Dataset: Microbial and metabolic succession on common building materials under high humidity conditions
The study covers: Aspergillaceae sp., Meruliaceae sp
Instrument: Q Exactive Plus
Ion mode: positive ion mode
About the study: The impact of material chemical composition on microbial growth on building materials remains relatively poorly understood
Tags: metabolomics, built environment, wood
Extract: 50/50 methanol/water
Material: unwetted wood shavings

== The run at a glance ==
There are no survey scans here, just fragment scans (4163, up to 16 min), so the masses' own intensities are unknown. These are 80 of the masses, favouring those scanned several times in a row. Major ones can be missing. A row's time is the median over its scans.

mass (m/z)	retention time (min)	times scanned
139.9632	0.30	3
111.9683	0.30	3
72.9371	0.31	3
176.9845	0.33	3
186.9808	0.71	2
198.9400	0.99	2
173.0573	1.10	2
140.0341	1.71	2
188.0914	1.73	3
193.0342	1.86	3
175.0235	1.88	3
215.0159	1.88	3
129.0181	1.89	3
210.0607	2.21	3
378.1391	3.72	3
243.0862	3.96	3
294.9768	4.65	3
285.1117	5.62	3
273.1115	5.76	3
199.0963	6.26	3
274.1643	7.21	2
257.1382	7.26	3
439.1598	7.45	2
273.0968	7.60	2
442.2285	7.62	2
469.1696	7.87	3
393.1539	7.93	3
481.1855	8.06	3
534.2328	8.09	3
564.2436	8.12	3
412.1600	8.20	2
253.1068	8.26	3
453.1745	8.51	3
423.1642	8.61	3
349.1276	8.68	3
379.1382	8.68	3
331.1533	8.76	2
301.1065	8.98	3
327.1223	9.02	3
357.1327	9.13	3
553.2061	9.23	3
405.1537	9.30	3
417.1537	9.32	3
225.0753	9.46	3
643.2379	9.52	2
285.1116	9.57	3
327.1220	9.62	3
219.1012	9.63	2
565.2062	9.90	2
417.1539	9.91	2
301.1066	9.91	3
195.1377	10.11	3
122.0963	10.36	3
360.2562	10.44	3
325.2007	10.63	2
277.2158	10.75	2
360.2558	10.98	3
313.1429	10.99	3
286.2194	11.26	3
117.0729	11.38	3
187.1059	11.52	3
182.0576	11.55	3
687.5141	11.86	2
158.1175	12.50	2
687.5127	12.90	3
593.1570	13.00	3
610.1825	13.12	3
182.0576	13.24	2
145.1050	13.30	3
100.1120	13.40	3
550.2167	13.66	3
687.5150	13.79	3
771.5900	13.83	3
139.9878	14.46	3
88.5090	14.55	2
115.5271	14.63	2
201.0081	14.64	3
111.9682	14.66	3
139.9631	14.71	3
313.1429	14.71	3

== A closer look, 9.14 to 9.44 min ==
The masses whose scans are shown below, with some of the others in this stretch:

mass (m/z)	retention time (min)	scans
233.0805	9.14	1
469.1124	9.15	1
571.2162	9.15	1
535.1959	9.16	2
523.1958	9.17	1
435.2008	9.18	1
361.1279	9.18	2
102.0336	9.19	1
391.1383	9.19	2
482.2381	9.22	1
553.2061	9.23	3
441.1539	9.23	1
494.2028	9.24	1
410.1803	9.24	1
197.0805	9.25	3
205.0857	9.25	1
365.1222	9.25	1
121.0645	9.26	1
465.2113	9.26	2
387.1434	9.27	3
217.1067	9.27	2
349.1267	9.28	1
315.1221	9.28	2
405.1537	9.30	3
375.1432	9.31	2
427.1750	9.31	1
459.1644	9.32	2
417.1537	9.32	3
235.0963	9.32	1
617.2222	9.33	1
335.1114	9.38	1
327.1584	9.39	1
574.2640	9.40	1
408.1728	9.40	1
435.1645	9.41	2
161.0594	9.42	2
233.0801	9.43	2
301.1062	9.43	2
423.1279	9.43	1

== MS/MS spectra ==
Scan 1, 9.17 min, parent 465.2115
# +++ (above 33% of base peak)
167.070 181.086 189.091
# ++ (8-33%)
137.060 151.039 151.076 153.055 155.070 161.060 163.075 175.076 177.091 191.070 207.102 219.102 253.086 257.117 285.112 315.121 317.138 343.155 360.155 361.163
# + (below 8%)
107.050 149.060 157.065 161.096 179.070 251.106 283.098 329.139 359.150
Likely formula C24H32O9 ([M+H]+, ion C24H33O9+). (p = 0.93).
Fragment ions: 107.050 C7H7O+; 137.060 C8H9O2+; 149.060 C9H9O2+; 151.039 C8H7O3+; 151.076 C9H11O2+; 153.055 C8H9O3+; 155.070 C8H11O3+; 157.065 C11H9O+; 161.060 C10H9O2+; 161.096 C11H13O+; 163.075 C10H11O2+; 167.070 C9H11O3+; 175.076 C11H11O2+; 177.091 C11H13O2+; 179.070 C10H11O3+; 181.086 C10H13O3+; 189.091 C12H13O2+; 191.070 C11H11O3+; 207.102 C12H15O3+; 219.102 C13H15O3+; 251.106 C17H15O2+; 253.086 C16H13O3+; 257.117 C16H17O3+; 285.112 C17H17O4+ (loss of C7H16O5); 315.121 C18H19O5+ (loss of C6H14O4); 317.138 C18H21O5+ (loss of C6H12O4); 343.155 C20H23O5+ (loss of C4H10O4); 360.155 C20H24O6+•; 361.163 C20H25O6+ (loss of C4H8O3)

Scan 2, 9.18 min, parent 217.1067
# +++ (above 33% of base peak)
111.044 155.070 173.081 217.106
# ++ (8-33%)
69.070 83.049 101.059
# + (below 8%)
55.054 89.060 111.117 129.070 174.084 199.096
Composition C10H17O5+; not identified further. (p = 0.99).
Fragment ions: 55.054 C4H7+ (loss of C6H10O5); 69.070 C5H9+ (loss of C5H8O5); 83.049 C5H7O+ (loss of C5H10O4); 89.060 C4H9O2+ (loss of C6H8O3); 101.059 C5H9O2+ (loss of C5H8O3); 111.044 C6H7O2+ (loss of C4H10O3); 111.117 C8H15+ (loss of C2H2O5); 155.070 C8H11O3+ (loss of C2H6O2); 173.081 C8H13O4+ (loss of C2H4O); 199.096 C10H15O4+ (loss of H2O); 217.106 precursor

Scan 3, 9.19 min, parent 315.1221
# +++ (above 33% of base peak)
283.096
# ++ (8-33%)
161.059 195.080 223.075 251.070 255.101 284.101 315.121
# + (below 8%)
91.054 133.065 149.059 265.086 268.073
Best ion formula, uncertain: C18H19O5+. (p = 0.84).
Fragment ions: 91.054 C7H7+; 133.065 C9H9O+ (loss of C9H10O4); 149.059 C9H9O2+ (loss of C9H10O3); 161.059 C10H9O2+ (loss of C8H10O3); 195.080 C14H11O+ (loss of C4H8O4); 223.075 C15H11O2+ (loss of C3H8O3); 251.070 C16H11O3+; 255.101 C16H15O3+ (loss of C2H4O2); 265.086 C17H13O3+; 283.096 C17H15O4+ (loss of CH4O); 315.121 precursor

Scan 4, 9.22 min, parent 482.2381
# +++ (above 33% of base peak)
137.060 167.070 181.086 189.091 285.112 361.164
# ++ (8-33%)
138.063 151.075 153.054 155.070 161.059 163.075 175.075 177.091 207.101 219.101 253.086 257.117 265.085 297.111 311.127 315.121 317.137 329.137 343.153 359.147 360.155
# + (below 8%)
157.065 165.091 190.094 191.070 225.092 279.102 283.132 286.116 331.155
Elutes with scan 1, and the two masses fit one molecule, C24H32O9, as [M+H]+ there and [M+NH4]+ here. [M+NH4]+ of C24H32O9; a weak lead is COc1cc(C2Oc3c(OC)cc(CCCO)cc3C2CO)cc(OC)c1OC(CO)CO or something close to it. (p = 0.50).
Fragment ions: 137.060 C8H9O2+; 151.075 C9H11O2+; 153.054 C8H9O3+; 155.070 C8H11O3+; 157.065 C11H9O+; 161.059 C10H9O2+; 163.075 C10H11O2+; 165.091 C10H13O2+; 167.070 C9H11O3+; 175.075 C11H11O2+; 177.091 C11H13O2+; 181.086 C10H13O3+; 189.091 C12H13O2+; 191.070 C11H11O3+; 207.101 C12H15O3+; 219.101 C13H15O3+; 253.086 C16H13O3+; 257.117 C16H17O3+; 265.085 C17H13O3+; 317.137 C18H21O5+ (loss of C6H15NO4); 360.155 C20H24O6+•; 361.164 C20H25O6+ (loss of C4H11NO3)
Structure candidates for C24H32O9 [M+NH4]+, most likely first: COc1cc(C2Oc3c(OC)cc(CCCO)cc3C2CO)cc(OC)c1OC(CO)CO, p=0.24; something else, p=0.76

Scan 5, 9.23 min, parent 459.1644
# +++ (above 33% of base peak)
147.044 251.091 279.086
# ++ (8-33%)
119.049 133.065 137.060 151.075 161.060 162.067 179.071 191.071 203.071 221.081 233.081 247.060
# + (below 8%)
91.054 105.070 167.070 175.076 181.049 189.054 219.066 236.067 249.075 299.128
Best ion formula, uncertain: C24H27O9+. (p = 0.83).
Fragment ions: 91.054 C7H7+; 105.070 C8H9+; 119.049 C8H7O+; 133.065 C9H9O+; 137.060 C8H9O2+; 147.044 C9H7O2+; 151.075 C9H11O2+; 161.060 C10H9O2+; 162.067 C10H10O2+•; 167.070 C9H11O3+; 175.076 C11H11O2+; 179.071 C10H11O3+; 181.049 C9H9O4+; 189.054 C11H9O3+; 191.071 C11H11O3+; 203.071 C12H11O3+; 221.081 C12H13O4+; 233.081 C13H13O4+; 247.060 C13H11O5+; 249.075 C13H13O5+; 251.091 C13H15O5+; 279.086 C14H15O6+ (loss of C10H12O3); 299.128 C18H19O4+ (loss of C6H8O5)

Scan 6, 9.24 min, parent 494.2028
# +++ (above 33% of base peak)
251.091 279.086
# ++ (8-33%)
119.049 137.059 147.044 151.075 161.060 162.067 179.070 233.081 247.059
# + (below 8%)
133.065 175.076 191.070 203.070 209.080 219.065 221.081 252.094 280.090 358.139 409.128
Candidate ion formulas, none certain: C24H32NO10+ 0.48. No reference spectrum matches.

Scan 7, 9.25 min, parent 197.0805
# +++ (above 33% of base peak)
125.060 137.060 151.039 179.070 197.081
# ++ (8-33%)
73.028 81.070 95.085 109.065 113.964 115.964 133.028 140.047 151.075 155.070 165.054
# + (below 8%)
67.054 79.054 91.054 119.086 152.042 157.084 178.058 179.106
Likely formula C10H12O4 ([M+H]+, ion C10H13O4+). (p = 0.75).
Fragment ions: 67.054 C5H7+ (loss of C5H6O4); 73.028 C3H5O2+ (loss of C7H8O2); 79.054 C6H7+ (loss of C4H6O4); 81.070 C6H9+ (loss of C4H4O4); 91.054 C7H7+ (loss of C3H6O4); 95.085 C7H11+ (loss of C3H2O4); 109.065 C7H9O+ (loss of C3H4O3); 119.086 C9H11+ (loss of CH2O4); 125.060 C7H9O2+ (loss of C3H4O2); 133.028 C8H5O2+; 137.060 C8H9O2+ (loss of C2H4O2); 140.047 C7H8O3+•; 151.039 C8H7O3+ (loss of C2H6O); 151.075 C9H11O2+ (loss of CH2O2); 155.070 C8H11O3+ (loss of C2H2O); 165.054 C9H9O3+ (loss of CH4O); 179.070 C10H11O3+ (loss of H2O); 197.081 precursor

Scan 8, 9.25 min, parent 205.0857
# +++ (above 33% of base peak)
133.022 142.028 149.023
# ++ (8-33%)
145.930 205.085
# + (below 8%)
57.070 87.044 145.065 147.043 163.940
Composition C12H13O3+; not identified further. (p = 0.95).
Fragment ions: 57.070 C4H9+ (loss of C8H4O3); 87.044 C4H7O2+ (loss of C8H6O); 145.065 C10H9O+ (loss of C2H4O2); 147.043 C9H7O2+ (loss of C3H6O); 149.023 C8H5O3+ (loss of C4H8); 205.085 precursor

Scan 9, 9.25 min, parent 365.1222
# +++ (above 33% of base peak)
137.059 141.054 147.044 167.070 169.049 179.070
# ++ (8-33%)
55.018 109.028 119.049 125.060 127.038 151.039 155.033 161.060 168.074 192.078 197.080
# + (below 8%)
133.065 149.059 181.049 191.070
Candidate ion formulas, none certain: C18H21O8+ 0.84. Assuming C18H21O8+: fragments: 197.080 C10H13O4+, 191.070 C11H11O3+, 181.049 C9H9O4+, 179.070 C10H11O3+, 169.049 C8H9O4+, 167.070 C9H11O3+, 161.060 C10H9O2+, 155.033 C7H7O4+, 151.039 C8H7O3+, 149.059 C9H9O2+, 147.044 C9H7O2+, 141.054 C7H9O3+, 137.059 C8H9O2+, 133.065 C9H9O+, 127.038 C6H7O3+, 125.060 C7H9O2+, 119.049 C8H7O+, 109.028 C6H5O2+, 55.018 C3H3O+. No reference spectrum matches.

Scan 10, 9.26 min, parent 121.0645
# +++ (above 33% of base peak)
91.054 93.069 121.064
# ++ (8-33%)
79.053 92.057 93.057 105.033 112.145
Composition C8H9O+; not identified further. Possibly formed in the source. (p = 1.00).
Fragment ions: 79.053 C6H7+ (loss of C2H2O); 91.054 C7H7+ (loss of CH2O); 93.069 C7H9+ (loss of CO); 105.033 C7H5O+ (loss of CH4); 121.064 precursor

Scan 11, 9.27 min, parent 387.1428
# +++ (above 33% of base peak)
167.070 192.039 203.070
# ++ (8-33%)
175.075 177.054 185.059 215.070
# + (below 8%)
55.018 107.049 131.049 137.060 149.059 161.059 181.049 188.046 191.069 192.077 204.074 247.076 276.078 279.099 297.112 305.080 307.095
Composition C21H23O7+; not identified further. (p = 0.99).
Fragment ions: 55.018 C3H3O+; 107.049 C7H7O+; 131.049 C9H7O+; 137.060 C8H9O2+; 149.059 C9H9O2+; 161.059 C10H9O2+; 167.070 C9H11O3+; 175.075 C11H11O2+; 177.054 C10H9O3+; 181.049 C9H9O4+; 185.059 C12H9O2+; 191.069 C11H11O3+ (loss of C10H12O4); 203.070 C12H11O3+ (loss of C9H12O4); 215.070 C13H11O3+ (loss of C8H12O4); 297.112 C18H17O4+ (loss of C3H6O3); 305.080 C19H13O4+; 307.095 C19H15O4+
Structure candidates for C21H24O8 [M+H-H2O]+, most likely first: COc1cc(C=CC=O)ccc1OC(CO)C(O)c1cc(OC)c(O)c(OC)c1, p=0.29; Nitidanin, COc1cc(C2Oc3cc(C=CCO)cc(OC)c3OC2CO)cc(OC)c1O, p=0.03; something else, p=0.68

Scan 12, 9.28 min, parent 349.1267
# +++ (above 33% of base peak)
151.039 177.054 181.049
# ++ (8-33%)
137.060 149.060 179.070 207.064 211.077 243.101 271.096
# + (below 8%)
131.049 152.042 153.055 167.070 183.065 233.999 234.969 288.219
Likely formula C18H20O7 ([M+H]+, ion C18H21O7+). (p = 0.96).
Fragment ions: 131.049 C9H7O+; 137.060 C8H9O2+; 149.060 C9H9O2+; 151.039 C8H7O3+ (loss of C10H14O4); 153.055 C8H9O3+ (loss of C10H12O4); 167.070 C9H11O3+ (loss of C9H10O4); 177.054 C10H9O3+ (loss of C8H12O4); 179.070 C10H11O3+ (loss of C8H10O4); 181.049 C9H9O4+ (loss of C9H12O3); 183.065 C9H11O4+ (loss of C9H10O3); 207.064 C11H11O4+ (loss of C7H10O3); 243.101 C15H15O3+ (loss of C3H6O4); 271.096 C16H15O4+ (loss of C2H6O3)

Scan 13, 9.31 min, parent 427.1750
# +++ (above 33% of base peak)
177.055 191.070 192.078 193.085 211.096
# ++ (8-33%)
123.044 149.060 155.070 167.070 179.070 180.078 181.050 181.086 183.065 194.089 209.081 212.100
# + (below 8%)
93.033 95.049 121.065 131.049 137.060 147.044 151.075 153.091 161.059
Best ion formula, uncertain: C24H27O7+. (p = 0.63).
Fragment ions: 93.033 C6H5O+; 95.049 C6H7O+; 121.065 C8H9O+; 123.044 C7H7O2+; 131.049 C9H7O+; 137.060 C8H9O2+; 147.044 C9H7O2+; 149.060 C9H9O2+; 151.075 C9H11O2+; 153.091 C9H13O2+; 155.070 C8H11O3+; 161.059 C10H9O2+; 167.070 C9H11O3+; 177.055 C10H9O3+; 179.070 C10H11O3+; 180.078 C10H12O3+•; 181.050 C9H9O4+; 181.086 C10H13O3+; 183.065 C9H11O4+; 191.070 C11H11O3+; 192.078 C11H12O3+•; 193.085 C11H13O3+; 209.081 C11H13O4+; 211.096 C11H15O4+

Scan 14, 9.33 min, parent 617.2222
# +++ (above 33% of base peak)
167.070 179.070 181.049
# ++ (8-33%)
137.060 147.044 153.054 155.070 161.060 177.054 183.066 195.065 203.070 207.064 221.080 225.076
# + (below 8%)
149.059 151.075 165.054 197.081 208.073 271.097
Composition C31H37O13+; not identified further. (p = 1.00).
Fragment ions: 137.060 C8H9O2+; 147.044 C9H7O2+; 149.059 C9H9O2+; 151.075 C9H11O2+; 153.054 C8H9O3+; 155.070 C8H11O3+; 161.060 C10H9O2+; 165.054 C9H9O3+; 167.070 C9H11O3+; 177.054 C10H9O3+; 179.070 C10H11O3+; 181.049 C9H9O4+; 183.066 C9H11O4+; 195.065 C10H11O4+; 197.081 C10H13O4+; 203.070 C12H11O3+; 207.064 C11H11O4+; 221.080 C12H13O4+; 225.076 C11H13O5+; 271.097 C16H15O4+

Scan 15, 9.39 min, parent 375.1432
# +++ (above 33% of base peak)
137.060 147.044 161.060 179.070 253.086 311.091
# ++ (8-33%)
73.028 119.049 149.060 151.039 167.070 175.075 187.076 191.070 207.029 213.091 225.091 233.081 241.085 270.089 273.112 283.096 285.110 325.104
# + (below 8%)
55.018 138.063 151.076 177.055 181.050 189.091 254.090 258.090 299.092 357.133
Composition C20H23O7+; not identified further. (p = 0.98).
Fragment ions: 55.018 C3H3O+; 73.028 C3H5O2+; 119.049 C8H7O+; 137.060 C8H9O2+; 147.044 C9H7O2+; 149.060 C9H9O2+; 151.039 C8H7O3+; 151.076 C9H11O2+; 161.060 C10H9O2+; 167.070 C9H11O3+; 175.075 C11H11O2+; 177.055 C10H9O3+ (loss of C10H14O4); 179.070 C10H11O3+ (loss of C10H12O4); 181.050 C9H9O4+ (loss of C11H14O3); 187.076 C12H11O2+ (loss of C8H12O5); 189.091 C12H13O2+ (loss of C8H10O5); 191.070 C11H11O3+ (loss of C9H12O4); 207.029 C10H7O5+ (loss of C10H16O2); 213.091 C14H13O2+ (loss of C6H10O5); 225.091 C15H13O2+ (loss of C5H10O5); 233.081 C13H13O4+ (loss of C7H10O3); 241.085 C15H13O3+ (loss of C5H10O4); 253.086 C16H13O3+ (loss of C4H10O4); 270.089 C16H14O4+•; 273.112 C16H17O4+ (loss of C4H6O3); 283.096 C17H15O4+ (loss of C3H8O3); 299.092 C17H15O5+ (loss of C3H8O2); 311.091 C18H15O5+; 357.133 C20H21O6+ (loss of H2O)

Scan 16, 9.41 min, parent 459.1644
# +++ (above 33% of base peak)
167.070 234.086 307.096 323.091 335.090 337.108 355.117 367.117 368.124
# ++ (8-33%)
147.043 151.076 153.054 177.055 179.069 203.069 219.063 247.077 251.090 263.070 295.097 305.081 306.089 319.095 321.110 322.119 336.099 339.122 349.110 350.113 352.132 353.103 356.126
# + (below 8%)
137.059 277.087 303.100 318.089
Composition C24H27O9+; not identified further. (p = 0.92).
Fragment ions: 137.059 C8H9O2+; 147.043 C9H7O2+; 151.076 C9H11O2+; 153.054 C8H9O3+; 167.070 C9H11O3+; 177.055 C10H9O3+; 179.069 C10H11O3+; 203.069 C12H11O3+; 251.090 C13H15O5+; 263.070 C17H11O3+ (loss of C7H16O6); 277.087 C18H13O3+ (loss of C6H14O6); 295.097 C18H15O4+ (loss of C6H12O5); 307.096 C19H15O4+ (loss of C5H12O5); 323.091 C19H15O5+ (loss of C5H12O4); 336.099 C20H16O5+•; 337.108 C20H17O5+ (loss of C4H10O4); 339.122 C20H19O5+ (loss of C4H8O4); 353.103 C20H17O6+ (loss of C4H10O3); 355.117 C20H19O6+ (loss of C4H8O3); 356.126 C20H20O6+•; 367.117 C21H19O6+ (loss of C3H8O3); 368.124 C21H20O6+•

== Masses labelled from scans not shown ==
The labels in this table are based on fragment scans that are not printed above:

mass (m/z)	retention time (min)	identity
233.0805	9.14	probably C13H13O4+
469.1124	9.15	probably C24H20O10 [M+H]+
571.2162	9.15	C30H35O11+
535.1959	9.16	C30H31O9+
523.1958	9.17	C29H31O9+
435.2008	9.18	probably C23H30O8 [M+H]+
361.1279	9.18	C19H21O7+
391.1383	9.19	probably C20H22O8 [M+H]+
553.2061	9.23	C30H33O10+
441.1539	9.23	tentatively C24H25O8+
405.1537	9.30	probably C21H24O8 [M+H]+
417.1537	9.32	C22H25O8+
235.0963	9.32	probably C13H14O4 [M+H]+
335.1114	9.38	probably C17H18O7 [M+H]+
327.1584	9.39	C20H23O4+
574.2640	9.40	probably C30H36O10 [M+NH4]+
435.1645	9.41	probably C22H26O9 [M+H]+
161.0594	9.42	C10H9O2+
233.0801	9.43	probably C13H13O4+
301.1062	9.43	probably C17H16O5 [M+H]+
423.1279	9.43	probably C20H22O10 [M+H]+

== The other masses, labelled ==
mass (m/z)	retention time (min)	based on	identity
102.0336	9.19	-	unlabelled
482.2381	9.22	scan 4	tentatively COc1cc(C2Oc3c(OC)cc(CCCO)cc3C2CO)cc(OC)c1OC(CO)CO or an isomer, C24H32O9 [M+NH4]+
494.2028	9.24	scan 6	unlabelled
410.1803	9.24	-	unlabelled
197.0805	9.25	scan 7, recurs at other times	probably C10H12O4 [M+H]+ (perhaps background, or a peak's tail)
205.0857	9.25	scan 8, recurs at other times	C12H13O3+ (perhaps background, or a peak's tail)
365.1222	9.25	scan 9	unlabelled
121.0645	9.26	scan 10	C8H9O+
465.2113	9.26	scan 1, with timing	probably [M+H]+ of the molecule that gives 482.2381 (C24H32O9)
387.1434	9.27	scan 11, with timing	probably [M+H-H2O]+ of the molecule that gives 405.1537 (C21H24O8)
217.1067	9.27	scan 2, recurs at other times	C10H17O5+ (perhaps background, or a peak's tail)
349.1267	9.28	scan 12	probably C18H20O7 [M+H]+
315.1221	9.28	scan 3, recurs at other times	tentatively C18H19O5+ (perhaps background, or a peak's tail)
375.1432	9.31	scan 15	C20H23O7+
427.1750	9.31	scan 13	tentatively C24H27O7+
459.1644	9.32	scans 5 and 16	tentatively C24H27O9+
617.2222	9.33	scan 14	C31H37O13+
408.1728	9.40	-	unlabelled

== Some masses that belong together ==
- At 9.22 min, 2 masses probably come from one molecule, tentatively COc1cc(C2Oc3c(OC)cc(CCCO)cc3C2CO)cc(OC)c1OC(CO)CO or an isomer (C24H32O9): 482.2381 [M+NH4]+ and 465.2113 [M+H]+.
- At 9.30 min, 2 masses probably come from one molecule, C21H24O8: 405.1537 [M+H]+ and 387.1434 [M+H-H2O]+.